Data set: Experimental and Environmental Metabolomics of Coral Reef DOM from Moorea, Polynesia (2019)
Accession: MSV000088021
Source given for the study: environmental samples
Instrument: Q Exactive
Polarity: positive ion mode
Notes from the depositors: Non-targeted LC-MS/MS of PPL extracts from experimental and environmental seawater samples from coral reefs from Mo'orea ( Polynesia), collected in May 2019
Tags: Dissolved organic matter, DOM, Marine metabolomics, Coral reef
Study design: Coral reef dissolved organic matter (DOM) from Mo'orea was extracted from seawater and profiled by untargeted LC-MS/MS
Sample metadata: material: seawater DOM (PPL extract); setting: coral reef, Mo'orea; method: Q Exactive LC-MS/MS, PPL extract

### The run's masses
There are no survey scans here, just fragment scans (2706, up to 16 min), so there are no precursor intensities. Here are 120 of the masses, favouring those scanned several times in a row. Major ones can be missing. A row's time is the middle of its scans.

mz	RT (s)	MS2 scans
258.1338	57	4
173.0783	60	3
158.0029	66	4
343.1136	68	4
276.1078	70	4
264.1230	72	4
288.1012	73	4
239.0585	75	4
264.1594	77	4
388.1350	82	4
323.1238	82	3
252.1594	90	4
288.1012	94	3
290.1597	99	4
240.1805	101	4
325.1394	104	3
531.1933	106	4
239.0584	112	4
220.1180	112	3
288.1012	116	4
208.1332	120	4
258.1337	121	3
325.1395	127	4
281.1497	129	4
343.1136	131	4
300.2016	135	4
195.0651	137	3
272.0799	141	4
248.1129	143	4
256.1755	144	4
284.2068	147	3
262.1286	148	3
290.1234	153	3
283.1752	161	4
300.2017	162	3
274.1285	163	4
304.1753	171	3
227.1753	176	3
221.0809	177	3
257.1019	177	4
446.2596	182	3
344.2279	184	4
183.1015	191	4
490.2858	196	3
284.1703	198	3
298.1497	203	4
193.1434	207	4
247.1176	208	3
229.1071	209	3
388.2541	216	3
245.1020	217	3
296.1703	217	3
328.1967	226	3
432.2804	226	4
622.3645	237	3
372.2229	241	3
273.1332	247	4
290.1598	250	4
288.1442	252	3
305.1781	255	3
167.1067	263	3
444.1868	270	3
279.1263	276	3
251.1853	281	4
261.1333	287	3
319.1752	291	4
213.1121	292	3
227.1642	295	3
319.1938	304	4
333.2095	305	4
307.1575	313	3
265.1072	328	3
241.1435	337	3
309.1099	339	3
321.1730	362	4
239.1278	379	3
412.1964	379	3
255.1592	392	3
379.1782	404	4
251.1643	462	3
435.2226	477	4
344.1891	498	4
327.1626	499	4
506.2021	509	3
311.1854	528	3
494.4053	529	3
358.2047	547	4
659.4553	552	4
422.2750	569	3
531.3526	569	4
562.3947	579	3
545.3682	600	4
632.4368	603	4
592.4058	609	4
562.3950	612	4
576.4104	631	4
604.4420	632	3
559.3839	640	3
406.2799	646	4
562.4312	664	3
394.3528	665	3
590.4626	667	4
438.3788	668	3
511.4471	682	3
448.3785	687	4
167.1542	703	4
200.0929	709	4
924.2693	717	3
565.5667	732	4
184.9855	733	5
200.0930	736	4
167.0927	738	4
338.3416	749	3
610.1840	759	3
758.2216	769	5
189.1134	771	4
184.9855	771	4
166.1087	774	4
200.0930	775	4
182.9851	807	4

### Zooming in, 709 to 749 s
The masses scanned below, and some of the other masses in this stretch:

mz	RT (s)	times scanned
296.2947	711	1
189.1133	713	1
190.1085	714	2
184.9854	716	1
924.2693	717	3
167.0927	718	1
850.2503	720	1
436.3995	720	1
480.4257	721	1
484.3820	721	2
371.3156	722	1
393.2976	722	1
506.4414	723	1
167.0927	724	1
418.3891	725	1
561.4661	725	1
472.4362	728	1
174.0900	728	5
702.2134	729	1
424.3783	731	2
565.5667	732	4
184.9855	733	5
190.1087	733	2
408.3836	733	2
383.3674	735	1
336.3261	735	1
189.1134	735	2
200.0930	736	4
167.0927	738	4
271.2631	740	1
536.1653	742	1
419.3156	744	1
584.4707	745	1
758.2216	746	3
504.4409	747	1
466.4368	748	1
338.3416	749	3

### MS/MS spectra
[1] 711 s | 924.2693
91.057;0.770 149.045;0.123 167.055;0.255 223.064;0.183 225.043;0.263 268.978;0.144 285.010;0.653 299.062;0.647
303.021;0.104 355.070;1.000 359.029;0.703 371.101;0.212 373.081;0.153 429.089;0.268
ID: Reads as siloxane background ion. Estimated probability 0.95.

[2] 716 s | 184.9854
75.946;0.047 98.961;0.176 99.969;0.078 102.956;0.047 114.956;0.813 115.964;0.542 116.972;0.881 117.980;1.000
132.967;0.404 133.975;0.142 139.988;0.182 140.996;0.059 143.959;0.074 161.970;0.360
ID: Reads as inorganic or metal-containing ion. Estimated probability 0.80.

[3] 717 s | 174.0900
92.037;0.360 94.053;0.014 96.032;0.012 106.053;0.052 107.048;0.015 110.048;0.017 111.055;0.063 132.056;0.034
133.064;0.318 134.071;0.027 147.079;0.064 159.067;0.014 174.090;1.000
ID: Mass differences fit HCN to 147.079. Low-mass fragments fit 134.071 C7H8N3+, 132.056 C7H6N3+.

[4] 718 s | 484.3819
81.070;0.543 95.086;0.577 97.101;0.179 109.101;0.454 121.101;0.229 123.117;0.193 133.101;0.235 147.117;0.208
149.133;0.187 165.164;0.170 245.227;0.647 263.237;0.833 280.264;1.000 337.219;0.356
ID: Candidate ion formulas, none certain: C28H54NO3S+ 0.52. Top candidate: [M+H]+ of C28H53NO3S. Under C28H54NO3S+: peaks explained: 280.264 C18H34NO+, 263.237 C18H31O+, 245.227 C18H29+, 165.164 C12H21+, 149.133 C11H17+, 147.117 C11H15+, 133.101 C10H13+, 123.117 C9H15+, 109.101 C8H13+, 97.101 C7H13+, 95.086 C7H11+, 81.070 C6H9+.

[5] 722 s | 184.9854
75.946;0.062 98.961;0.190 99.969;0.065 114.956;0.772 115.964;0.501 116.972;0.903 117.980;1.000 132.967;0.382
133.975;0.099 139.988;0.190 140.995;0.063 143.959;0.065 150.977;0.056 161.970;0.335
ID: Reads as inorganic or metal-containing ion. Estimated probability 0.80.

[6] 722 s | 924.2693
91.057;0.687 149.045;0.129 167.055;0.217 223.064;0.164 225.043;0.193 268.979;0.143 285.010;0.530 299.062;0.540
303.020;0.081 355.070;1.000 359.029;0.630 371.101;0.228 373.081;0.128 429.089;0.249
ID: Reads as siloxane background ion. Estimated probability 0.95.

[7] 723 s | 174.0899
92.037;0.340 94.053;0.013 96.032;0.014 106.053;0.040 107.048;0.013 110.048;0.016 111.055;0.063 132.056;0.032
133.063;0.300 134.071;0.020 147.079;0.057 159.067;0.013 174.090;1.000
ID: Mass differences fit HCN to 147.079. Low-mass fragments fit 134.071 C7H8N3+, 132.056 C7H6N3+.

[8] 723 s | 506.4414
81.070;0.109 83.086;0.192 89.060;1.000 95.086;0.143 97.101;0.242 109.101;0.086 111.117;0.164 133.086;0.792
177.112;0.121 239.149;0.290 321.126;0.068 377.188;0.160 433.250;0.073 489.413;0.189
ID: Likely formula C28H56O6 ([M+NH4]+, ion C28H60NO6+). Estimated probability 0.96. Likely class: Organooxygen compounds.
Peaks:
81.070: C6H9+
83.086: C6H11+
95.086: C7H11+
97.101: C7H13+
109.101: C8H13+
111.117: C8H15+
239.149: C10H23O6+
Chance of each structure for C28H56O6 [M+NH4]+:
49% CCCCCCCCC=CCCCCCCCCOCCOCCOCCOCCOCCO
51% none of these

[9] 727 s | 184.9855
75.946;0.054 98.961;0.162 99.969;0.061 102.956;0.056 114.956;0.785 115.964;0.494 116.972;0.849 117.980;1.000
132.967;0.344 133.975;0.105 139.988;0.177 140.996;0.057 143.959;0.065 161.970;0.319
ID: Reads as inorganic or metal-containing ion. Estimated probability 0.80.

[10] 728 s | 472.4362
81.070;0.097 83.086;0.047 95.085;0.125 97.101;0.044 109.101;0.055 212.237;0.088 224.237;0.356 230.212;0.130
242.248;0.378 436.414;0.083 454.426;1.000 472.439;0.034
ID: [M+H]+ of Cer 28:0;O3, C28H57NO4. Estimated probability 0.97.
Peaks:
81.070: C6H9+
83.086: C6H11+
95.085: C7H11+
97.101: C7H13+
109.101: C8H13+
212.237: C14H30N+
224.237: C15H30N+
230.212: C13H28NO2+
242.248: C15H32NO+
436.414: C28H54NO2+ loss of 2 H2O
454.426: C28H56NO3+ loss of H2O
472.439: precursor

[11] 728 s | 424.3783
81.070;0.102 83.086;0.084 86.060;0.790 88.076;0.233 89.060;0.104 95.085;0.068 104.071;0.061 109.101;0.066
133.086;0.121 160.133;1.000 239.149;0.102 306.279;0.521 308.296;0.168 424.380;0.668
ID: Likely formula C26H49NO3 ([M+H]+, ion C26H50NO3+). Estimated probability 0.73.
Peaks:
81.070: C6H9+
83.086: C6H11+
86.060: C4H8NO+
88.076: C4H10NO+
95.085: C7H11+
104.071: C4H10NO2+
109.101: C8H13+
160.133: C8H18NO2+
306.279: C20H36NO+ loss of C6H14O2
308.296: C20H38NO+ loss of C6H12O2
424.380: precursor

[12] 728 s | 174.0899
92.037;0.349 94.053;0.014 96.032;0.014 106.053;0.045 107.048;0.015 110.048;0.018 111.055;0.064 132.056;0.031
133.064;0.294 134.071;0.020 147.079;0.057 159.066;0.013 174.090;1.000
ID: Mass differences fit HCN to 147.079. Low-mass fragments fit 134.071 C7H8N3+, 132.056 C7H6N3+.

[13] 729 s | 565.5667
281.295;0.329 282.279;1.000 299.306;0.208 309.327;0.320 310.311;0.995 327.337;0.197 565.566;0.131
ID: [M+H]+ of C36H72N2O2; probably N-[2-(hexadecanoylamino)ethyl]octadecanamide, CCCCCCCCCCCCCCCCCC(=O)NCCNC(=O)CCCCCCCCCCCCCCC or a near isomer. Estimated probability 0.73. Likely class: Fatty Acyls.
Peaks:
281.295: C18H37N2+
282.279: C18H36NO+
299.306: C18H39N2O+
309.327: C20H41N2+
310.311: C20H40NO+
327.337: C20H43N2O+
565.566: precursor

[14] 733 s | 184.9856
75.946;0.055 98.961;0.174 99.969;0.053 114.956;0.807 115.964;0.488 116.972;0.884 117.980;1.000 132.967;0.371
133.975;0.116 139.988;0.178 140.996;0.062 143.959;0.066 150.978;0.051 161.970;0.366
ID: Reads as inorganic or metal-containing ion. Estimated probability 0.80.

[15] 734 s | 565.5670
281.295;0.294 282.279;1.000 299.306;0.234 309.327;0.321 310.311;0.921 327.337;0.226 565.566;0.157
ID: [M+H]+ of C36H72N2O2; probably N-[2-(hexadecanoylamino)ethyl]octadecanamide, CCCCCCCCCCCCCCCCCC(=O)NCCNC(=O)CCCCCCCCCCCCCCC or a near isomer. Estimated probability 0.73. Likely class: Fatty Acyls.
Peaks:
281.295: C18H37N2+
282.279: C18H36NO+
299.306: C18H39N2O+
309.327: C20H41N2+
310.311: C20H40NO+
327.337: C20H43N2O+
565.566: precursor

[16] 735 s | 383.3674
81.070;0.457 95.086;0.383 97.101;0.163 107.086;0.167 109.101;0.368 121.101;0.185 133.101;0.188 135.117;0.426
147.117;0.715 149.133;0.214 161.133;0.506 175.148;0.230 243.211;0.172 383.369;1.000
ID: Composition C28H47+; not identified further. Estimated probability 1.00. Likely class: Steroids and steroid derivatives.
Peaks:
81.070: C6H9+
95.086: C7H11+
97.101: C7H13+
107.086: C8H11+
109.101: C8H13+
133.101: C10H13+
135.117: C10H15+
147.117: C11H15+
149.133: C11H17+
161.133: C12H17+
175.148: C13H19+
243.211: C18H27+ loss of C10H20
383.369: precursor
Chance of each structure:
26% Campesterol, CC(C)C(C)CCC(C)C1CCC2C3CC=C4CC(O)CCC4(C)C3CCC12C as [M+H-H2O]+
4% 6alpha-hydroxycampestanol, CC(C)C(C)CCC(C)C1CCC2C3CC(O)C4CC(O)CCC4(C)C3CCC12C as [M+H-2H2O]+
70% none of these

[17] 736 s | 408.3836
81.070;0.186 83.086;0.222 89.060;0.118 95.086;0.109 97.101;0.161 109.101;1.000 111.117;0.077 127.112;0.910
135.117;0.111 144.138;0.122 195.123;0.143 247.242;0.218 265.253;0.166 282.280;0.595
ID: Composition C26H50NO2+; not identified further. Estimated probability 0.94.
Peaks:
81.070: C6H9+
83.086: C6H11+
95.086: C7H11+
97.101: C7H13+
109.101: C8H13+
111.117: C8H15+
127.112: C8H15O+
135.117: C10H15+
144.138: C8H18NO+
247.242: C18H31+ loss of C8H19NO2
265.253: C18H33O+ loss of C8H17NO
282.280: C18H36NO+ loss of C8H14O

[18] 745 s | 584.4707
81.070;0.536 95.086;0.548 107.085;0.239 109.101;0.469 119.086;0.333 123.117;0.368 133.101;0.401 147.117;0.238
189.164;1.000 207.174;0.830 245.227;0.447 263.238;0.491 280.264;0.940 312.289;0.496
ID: Candidate ion formulas, none certain: C34H66NO4S+ 0.61. Under C34H66NO4S+: fragments: 312.289 C19H38NO2+, 280.264 C18H34NO+, 263.238 C18H31O+, 245.227 C18H29+, 207.174 C14H23O+, 189.164 C14H21+, 147.117 C11H15+, 133.101 C10H13+, 123.117 C9H15+, 119.086 C9H11+, 109.101 C8H13+, 107.085 C8H11+, 95.086 C7H11+, 81.070 C6H9+.

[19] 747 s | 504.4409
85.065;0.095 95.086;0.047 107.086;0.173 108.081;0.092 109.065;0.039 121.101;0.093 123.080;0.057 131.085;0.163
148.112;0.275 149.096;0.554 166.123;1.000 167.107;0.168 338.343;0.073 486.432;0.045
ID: Composition C32H58NO3+; not identified further. Estimated probability 0.98.
Peaks:
85.065: C5H9O+
95.086: C7H11+
107.086: C8H11+
108.081: C7H10N+
123.080: C8H11O+
131.085: C10H11+
148.112: C10H14N+
149.096: C10H13O+
166.123: C10H16NO+
167.107: C10H15O2+

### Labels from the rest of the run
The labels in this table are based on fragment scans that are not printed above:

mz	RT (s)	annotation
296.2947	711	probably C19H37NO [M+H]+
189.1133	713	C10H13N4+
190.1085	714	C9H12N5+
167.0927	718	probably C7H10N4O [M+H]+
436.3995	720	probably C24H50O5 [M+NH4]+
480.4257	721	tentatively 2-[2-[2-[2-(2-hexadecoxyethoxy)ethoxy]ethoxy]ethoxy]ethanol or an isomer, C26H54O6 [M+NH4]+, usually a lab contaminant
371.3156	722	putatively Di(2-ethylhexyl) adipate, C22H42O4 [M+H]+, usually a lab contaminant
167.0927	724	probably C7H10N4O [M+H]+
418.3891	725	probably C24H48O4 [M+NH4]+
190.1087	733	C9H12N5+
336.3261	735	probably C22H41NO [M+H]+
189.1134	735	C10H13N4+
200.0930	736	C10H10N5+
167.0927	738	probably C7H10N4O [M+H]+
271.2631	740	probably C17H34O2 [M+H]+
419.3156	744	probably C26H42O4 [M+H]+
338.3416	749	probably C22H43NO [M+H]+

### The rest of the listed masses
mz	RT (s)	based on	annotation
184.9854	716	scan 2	probably an inorganic or metal-containing ion
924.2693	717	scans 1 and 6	probably a siloxane background ion
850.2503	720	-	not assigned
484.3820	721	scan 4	not assigned
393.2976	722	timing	probably [M+Na]+ of the molecule that gives 371.3156 (putatively Di(2-ethylhexyl) adipate), usually a lab contaminant
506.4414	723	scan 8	probably C28H56O6 [M+NH4]+
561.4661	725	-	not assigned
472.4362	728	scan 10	Cer 28:0;O3, C28H57NO4 [M+H]+
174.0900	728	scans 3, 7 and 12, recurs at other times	not assigned (perhaps background, or a peak's tail)
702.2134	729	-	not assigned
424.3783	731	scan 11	probably C26H49NO3 [M+H]+
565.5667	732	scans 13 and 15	likely N-[2-(hexadecanoylamino)ethyl]octadecanamide or an isomer, C36H72N2O2 [M+H]+, usually a lab contaminant
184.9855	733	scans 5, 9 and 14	probably an inorganic or metal-containing ion
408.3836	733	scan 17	C26H50NO2+
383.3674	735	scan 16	C28H47+
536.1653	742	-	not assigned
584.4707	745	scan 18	not assigned
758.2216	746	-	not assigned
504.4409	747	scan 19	C32H58NO3+
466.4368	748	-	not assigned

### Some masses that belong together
- At 722 s, 2 masses probably come from one molecule, putatively Di(2-ethylhexyl) adipate (C22H42O4), usually a lab contaminant: 371.3156 [M+H]+ and 393.2976 [M+Na]+.